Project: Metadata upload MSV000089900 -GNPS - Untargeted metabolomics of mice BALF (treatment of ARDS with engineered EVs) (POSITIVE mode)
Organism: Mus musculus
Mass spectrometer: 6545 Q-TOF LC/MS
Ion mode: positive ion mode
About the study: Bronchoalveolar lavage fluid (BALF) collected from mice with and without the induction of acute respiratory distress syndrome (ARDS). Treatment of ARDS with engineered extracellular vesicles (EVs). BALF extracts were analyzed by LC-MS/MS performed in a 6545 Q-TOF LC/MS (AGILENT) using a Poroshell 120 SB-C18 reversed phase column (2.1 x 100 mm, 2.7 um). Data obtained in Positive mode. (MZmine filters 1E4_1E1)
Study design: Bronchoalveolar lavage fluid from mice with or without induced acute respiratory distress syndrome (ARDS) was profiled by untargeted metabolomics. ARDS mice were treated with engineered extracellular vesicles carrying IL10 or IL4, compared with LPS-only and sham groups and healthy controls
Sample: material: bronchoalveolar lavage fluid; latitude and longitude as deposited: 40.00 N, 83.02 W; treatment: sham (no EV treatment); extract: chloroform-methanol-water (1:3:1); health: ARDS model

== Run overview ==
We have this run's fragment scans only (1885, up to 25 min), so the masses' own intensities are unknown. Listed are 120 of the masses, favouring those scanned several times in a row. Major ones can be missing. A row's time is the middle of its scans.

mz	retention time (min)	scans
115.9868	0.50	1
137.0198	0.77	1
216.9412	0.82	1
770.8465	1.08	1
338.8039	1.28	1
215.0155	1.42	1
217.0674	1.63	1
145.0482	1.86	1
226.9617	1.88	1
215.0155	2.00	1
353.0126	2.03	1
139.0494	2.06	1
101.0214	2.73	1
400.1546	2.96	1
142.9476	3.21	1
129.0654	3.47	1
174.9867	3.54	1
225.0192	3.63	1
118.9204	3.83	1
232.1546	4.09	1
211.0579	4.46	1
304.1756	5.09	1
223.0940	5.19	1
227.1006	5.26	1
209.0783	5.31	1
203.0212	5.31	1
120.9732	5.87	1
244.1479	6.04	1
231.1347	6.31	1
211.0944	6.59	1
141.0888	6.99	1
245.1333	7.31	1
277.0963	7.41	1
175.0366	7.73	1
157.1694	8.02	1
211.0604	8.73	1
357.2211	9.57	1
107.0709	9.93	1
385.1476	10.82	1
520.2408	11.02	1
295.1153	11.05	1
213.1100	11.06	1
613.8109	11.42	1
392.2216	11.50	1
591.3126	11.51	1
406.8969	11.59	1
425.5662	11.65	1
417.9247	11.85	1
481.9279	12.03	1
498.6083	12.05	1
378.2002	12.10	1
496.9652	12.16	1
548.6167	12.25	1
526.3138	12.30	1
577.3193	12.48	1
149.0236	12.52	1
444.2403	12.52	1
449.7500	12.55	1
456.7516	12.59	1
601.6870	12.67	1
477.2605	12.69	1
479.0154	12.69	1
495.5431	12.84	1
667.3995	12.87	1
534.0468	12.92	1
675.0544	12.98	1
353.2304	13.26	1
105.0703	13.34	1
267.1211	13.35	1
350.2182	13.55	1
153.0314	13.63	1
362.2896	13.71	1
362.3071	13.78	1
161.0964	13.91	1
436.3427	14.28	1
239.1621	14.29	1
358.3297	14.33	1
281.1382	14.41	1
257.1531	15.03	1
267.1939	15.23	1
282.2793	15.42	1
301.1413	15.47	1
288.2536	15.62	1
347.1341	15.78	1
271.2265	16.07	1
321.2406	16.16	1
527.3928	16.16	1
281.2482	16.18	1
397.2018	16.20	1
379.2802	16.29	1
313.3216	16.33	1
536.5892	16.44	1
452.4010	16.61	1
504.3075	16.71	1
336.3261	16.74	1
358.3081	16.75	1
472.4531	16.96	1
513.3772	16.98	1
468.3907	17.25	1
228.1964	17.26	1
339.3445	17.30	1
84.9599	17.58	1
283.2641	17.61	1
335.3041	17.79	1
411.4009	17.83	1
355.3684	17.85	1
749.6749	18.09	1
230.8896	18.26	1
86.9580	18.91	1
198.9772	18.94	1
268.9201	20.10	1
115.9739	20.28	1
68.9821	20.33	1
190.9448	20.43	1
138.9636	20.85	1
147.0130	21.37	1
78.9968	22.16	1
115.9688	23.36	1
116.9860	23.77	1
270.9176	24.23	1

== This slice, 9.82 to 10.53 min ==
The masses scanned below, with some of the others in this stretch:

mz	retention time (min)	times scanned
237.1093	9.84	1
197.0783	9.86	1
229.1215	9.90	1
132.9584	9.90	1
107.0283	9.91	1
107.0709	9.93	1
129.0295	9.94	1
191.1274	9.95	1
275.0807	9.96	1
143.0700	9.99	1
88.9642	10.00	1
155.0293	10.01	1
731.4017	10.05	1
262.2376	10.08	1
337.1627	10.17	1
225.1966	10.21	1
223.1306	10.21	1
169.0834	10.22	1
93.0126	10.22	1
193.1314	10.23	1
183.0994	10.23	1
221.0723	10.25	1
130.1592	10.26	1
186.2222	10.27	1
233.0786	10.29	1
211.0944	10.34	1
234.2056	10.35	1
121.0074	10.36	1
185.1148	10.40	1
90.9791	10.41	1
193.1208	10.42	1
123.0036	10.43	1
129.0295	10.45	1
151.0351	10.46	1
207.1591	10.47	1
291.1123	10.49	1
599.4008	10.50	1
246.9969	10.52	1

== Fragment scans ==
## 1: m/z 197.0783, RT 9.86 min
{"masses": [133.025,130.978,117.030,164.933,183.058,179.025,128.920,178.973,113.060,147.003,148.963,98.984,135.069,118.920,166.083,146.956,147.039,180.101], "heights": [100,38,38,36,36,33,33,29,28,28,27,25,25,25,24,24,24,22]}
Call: Composition C8H14NaO4+; not identified further. Another ion of the same compound would help confirm this. Much of the strong signal is not assigned to this ion.

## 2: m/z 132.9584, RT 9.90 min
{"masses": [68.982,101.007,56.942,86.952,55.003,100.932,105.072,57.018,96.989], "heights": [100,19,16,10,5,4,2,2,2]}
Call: Reads as inorganic or metal-containing ion. Confidence 0.80.

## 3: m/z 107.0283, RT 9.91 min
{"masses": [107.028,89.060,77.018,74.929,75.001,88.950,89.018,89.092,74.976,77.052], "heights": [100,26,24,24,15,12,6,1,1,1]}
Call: Mass differences fit H2O to 89.018, CH2O to 77.018, CH4O to 75.001.

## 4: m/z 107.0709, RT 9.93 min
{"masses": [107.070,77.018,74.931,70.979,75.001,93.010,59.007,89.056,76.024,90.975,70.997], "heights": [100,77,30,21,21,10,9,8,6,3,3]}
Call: Tentative composition C4H11O3+.

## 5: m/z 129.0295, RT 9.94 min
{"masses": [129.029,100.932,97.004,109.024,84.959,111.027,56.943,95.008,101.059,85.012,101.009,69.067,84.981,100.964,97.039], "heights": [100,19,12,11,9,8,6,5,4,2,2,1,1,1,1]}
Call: Reads as inorganic or metal-containing ion. This scan alone may not settle the call. Confidence 0.67.

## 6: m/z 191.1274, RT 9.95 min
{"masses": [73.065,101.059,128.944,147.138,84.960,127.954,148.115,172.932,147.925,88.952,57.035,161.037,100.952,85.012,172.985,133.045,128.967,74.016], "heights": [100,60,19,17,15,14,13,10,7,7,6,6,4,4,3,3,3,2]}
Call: Ion C9H19O4+, likely [M+H]+ of C9H18O4; structure open. This scan alone may not settle the call. Confidence 0.92.
Assigned peaks:
- m/z 147.138 C8H19O2+ loss of CO2
- m/z 101.059 C5H9O2+ loss of C4H10O2
- m/z 73.065 C4H9O+
Structure candidates for C9H18O4 [M+H]+, most likely first:
- 1-(1-methoxypropan-2-yloxy)propan-2-yl acetate, COCC(C)OCC(C)OC(C)=O: 39%
- 2-(1-methoxypropan-2-yloxy)propyl acetate, COCC(C)OC(C)COC(C)=O: 6%
- 2-(2-methoxypropoxy)propyl acetate, COC(C)COC(C)COC(C)=O: 4%
- other: 51%

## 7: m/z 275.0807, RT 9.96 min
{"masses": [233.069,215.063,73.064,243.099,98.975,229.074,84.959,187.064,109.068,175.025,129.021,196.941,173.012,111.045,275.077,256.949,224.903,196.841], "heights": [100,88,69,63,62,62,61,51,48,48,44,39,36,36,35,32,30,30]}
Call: Mass differences fit C2H2O to 233.069, CH2O2 to 229.074, C6H10O4 to 129.021. Formula candidates: C9H15N4O4S+, score 0.09.

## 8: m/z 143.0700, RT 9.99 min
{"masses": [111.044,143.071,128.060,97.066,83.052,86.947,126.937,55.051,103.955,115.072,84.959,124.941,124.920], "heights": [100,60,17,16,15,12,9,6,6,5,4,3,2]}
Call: Ion C7H11O3+, likely [M+H]+ of C7H10O3; structure open. Confidence 0.91.
Assigned peaks:
- m/z 143.071 precursor
- m/z 111.044 C6H7O2+ loss of CH4O
- m/z 97.066 C6H9O+ loss of CH2O2
Structure candidates for C7H10O3 [M+H]+, most likely first:
- mesifurane, COC1=C(C)OC(C)C1=O: 13%
- 1-(methoxymethyl)-3-oxabicyclo[3.1.0]hexan-2-one, COCC12CC1COC2=O: 8%
- methyl (E)-5-oxohex-3-enoate, COC(=O)CC=CC(C)=O: 4%
- other: 75%

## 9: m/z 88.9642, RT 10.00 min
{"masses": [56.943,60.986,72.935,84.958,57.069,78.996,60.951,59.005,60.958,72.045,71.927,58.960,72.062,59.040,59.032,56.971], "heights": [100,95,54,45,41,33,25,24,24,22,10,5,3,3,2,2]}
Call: Reads as inorganic or metal-containing ion. Confidence 0.80.

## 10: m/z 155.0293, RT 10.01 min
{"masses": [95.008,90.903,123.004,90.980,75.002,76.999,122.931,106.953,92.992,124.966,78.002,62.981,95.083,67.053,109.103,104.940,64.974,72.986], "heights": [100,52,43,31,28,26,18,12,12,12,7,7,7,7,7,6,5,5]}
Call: Mass differences fit CH4O to 123.004, C2H4O2 to 95.008.

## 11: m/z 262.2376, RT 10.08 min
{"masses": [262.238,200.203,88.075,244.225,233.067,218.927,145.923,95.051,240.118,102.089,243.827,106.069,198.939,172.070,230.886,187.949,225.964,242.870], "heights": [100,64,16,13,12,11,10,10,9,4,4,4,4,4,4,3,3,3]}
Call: Composition C14H32NO3+; not identified further. This scan alone may not settle the call.

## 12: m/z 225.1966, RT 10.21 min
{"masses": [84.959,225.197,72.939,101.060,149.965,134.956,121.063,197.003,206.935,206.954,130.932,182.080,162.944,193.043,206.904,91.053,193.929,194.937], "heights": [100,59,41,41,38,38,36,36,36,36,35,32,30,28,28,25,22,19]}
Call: Tentative composition C13H25N2O+. This scan alone may not settle the call. Much of the strong signal is not assigned to this ion.

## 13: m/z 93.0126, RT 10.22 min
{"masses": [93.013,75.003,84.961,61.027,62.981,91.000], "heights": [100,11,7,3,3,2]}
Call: Mass differences fit H2O to 75.003.

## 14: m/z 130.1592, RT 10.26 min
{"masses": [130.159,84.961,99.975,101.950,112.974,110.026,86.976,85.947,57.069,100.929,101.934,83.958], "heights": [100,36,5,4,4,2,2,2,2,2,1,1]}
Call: Tentative composition C8H20N+.

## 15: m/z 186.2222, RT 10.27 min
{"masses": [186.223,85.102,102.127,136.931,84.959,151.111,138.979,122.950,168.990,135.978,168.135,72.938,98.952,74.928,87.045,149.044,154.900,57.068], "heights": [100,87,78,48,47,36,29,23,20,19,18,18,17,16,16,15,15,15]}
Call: Tentative composition C12H28N+. Much of the strong signal is not assigned to this ion.

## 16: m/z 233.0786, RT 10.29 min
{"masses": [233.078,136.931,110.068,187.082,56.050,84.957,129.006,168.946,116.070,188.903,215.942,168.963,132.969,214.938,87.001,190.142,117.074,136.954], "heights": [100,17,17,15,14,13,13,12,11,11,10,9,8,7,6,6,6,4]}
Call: Unassigned.

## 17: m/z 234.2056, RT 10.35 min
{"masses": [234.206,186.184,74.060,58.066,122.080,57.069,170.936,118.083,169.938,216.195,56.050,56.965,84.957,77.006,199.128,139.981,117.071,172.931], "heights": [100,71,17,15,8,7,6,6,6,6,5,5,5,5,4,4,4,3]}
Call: Ion C12H28NO3+, likely [M+H]+ of C12H27NO3; structure open. Confidence 0.78.
Assigned peaks:
- m/z 234.206 precursor
- m/z 216.195 C12H26NO2+ loss of H2O
- m/z 186.184 C11H24NO+ loss of CH4O2
- m/z 122.080 C4H12NO3+
- m/z 74.060 C3H8NO+
- m/z 58.066 C3H8N+
- m/z 57.069 C4H9+
- m/z 56.050 C3H6N+
Structure candidates for C12H27NO3 [M+H]+, most likely first:
- N,N-bis(2-hydroxyethyl)octan-1-amine oxide, CCCCCCCC[N+]([O-])(CCO)CCO: 52%
- CCCCC(CC)C[N+]([O-])(CCO)CCO (in silico): 3%
- other: 45%

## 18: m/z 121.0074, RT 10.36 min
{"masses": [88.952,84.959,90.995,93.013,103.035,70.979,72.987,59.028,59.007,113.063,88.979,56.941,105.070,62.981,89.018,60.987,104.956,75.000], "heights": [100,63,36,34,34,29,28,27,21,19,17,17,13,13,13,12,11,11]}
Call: Reads as inorganic or metal-containing ion. This scan alone may not settle the call. Confidence 0.70.

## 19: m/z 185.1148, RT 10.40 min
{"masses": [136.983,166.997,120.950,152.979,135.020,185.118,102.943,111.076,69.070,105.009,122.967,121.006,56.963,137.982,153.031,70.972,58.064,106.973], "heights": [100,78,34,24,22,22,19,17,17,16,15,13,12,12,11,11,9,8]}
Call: Tentative composition C10H17O3+. This scan alone may not settle the call. Much of the strong signal is not assigned to this ion.

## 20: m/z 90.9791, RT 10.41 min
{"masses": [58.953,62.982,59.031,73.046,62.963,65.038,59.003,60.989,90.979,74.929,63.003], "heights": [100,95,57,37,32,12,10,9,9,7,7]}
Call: Reads as salt cluster ion. Confidence 0.80.

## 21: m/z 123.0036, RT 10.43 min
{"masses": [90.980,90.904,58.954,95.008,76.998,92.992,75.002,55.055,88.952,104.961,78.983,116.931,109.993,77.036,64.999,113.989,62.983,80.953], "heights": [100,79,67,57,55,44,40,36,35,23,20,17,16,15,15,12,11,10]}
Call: Reads as inorganic or metal-containing ion. This scan alone may not settle the call. Confidence 0.71.

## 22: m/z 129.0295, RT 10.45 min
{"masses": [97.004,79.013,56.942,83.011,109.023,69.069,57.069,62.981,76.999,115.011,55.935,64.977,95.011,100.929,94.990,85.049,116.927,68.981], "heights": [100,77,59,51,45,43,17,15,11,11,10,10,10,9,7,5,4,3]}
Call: Mass differences fit HF to 109.023, CH4O to 97.004.

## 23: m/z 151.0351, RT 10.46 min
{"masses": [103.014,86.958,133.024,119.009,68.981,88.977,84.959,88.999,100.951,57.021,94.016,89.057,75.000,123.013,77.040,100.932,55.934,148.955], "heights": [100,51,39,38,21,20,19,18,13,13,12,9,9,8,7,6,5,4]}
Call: Mass differences fit H2O to 133.024, CH4O to 119.009.

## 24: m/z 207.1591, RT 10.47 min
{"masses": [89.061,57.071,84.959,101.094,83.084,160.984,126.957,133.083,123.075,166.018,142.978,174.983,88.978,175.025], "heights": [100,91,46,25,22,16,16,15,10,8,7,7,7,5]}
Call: Tentatively Triethylene glycol monobutyl ether, CCCCOCCOCCOCCO (C10H22O4, [M+H]+). This scan alone may not settle the call. Confidence 0.54.
Assigned peaks:
- m/z 89.061 C4H9O2+
- m/z 83.084 C6H11+
- m/z 57.071 C4H9+
Structure candidates for C10H22O4 [M+H]+, most likely first:
- Triethylene glycol monobutyl ether, CCCCOCCOCCOCCO: 54%
- other: 46%

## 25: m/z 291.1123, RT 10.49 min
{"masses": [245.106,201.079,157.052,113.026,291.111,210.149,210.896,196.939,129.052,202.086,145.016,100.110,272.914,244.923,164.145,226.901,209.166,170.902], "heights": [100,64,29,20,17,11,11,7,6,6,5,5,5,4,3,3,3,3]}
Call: Mass differences fit CH2O2 to 245.106. Formula candidates: C18H15N2O2+, score 0.89. If right, neutral C18H14N2O2, [M+H]+. Assuming C18H15N2O2+: assigned product ions: 245.106 C17H13N2+, 202.086 C12H12NO2+.

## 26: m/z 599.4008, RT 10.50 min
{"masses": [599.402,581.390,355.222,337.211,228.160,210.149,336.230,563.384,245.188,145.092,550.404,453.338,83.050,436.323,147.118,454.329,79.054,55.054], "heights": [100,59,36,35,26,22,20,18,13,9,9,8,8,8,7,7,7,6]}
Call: Ion C30H55N4O8+, likely [M+H]+ of C30H54N4O8; structure open. Confidence 0.92.
Assigned peaks:
- m/z 599.402 precursor
- m/z 581.390 C30H53N4O7+ loss of H2O
- m/z 563.384 C30H51N4O6+ loss of 2 H2O
- m/z 355.222 C18H31N2O5+
- m/z 337.211 C18H29N2O4+
- m/z 336.230 C18H30N3O3+
- m/z 228.160 C12H22NO3+
- m/z 210.149 C12H20NO2+
- m/z 147.118 C11H15+
- m/z 83.050 C5H7O+
- m/z 79.054 C6H7+
- m/z 55.054 C4H7+
Structure candidates for C30H54N4O8 [M+H]+, most likely first:
- O=C(O)CCCCC(=O)NCCCCCCNC(=O)CCCCC(=O)NCCCCCCNC(=O)CCCCC(=O)O (in silico): 13%
- O=C(O)CCCCCNC(=O)CCCCCNC(=O)CCCCCNC(=O)CCCCCNC(=O)CCCCC(=O)O: 5%
- O=C(O)CCCCCNC(=O)CCCCCNC(=O)CCCCC(=O)NCCCCCC(=O)NCCCCCC(=O)O: 3%
- other: 79%

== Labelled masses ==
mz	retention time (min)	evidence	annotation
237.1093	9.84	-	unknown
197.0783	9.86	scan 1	probably C8H14NaO4+ (the spectrum may be mixed)
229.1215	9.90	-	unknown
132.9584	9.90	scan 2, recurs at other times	probably an inorganic or metal-containing ion (perhaps background, or a peak's tail)
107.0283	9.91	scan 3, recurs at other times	unknown (perhaps background, or a peak's tail)
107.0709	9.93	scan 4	tentatively C4H11O3+
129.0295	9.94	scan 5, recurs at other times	probably an inorganic or metal-containing ion (perhaps background, or a peak's tail)
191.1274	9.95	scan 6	probably C9H18O4 [M+H]+
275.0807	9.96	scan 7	unknown
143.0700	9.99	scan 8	probably C7H10O3 [M+H]+
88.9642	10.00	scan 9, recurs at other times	probably an inorganic or metal-containing ion (perhaps background, or a peak's tail)
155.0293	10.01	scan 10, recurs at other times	unknown (perhaps background, or a peak's tail)
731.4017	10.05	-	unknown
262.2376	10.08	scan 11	probably C14H32NO3+
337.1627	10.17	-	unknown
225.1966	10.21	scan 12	tentatively C13H25N2O+ (the spectrum may be mixed)
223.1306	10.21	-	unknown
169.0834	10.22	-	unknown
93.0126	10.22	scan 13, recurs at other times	unknown (perhaps background, or a peak's tail)
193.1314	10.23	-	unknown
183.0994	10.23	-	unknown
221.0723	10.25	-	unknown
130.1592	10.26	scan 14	tentatively C8H20N+
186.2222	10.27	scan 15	tentatively C12H28N+ (the spectrum may be mixed)
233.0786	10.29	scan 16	unknown
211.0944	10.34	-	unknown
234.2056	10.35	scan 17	probably C12H27NO3 [M+H]+
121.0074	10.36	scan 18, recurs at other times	probably an inorganic or metal-containing ion (perhaps background, or a peak's tail)
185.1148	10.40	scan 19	tentatively C10H17O3+ (the spectrum may be mixed)
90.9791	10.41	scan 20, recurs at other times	probably a salt cluster ion (perhaps background, or a peak's tail)
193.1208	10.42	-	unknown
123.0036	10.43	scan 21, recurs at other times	probably an inorganic or metal-containing ion (perhaps background, or a peak's tail)
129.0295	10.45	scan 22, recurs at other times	unknown (perhaps background, or a peak's tail)
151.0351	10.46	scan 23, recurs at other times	unknown (perhaps background, or a peak's tail)
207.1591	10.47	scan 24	tentatively Triethylene glycol monobutyl ether, C10H22O4 [M+H]+, usually a lab contaminant
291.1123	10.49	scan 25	unknown
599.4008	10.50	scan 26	probably C30H54N4O8 [M+H]+
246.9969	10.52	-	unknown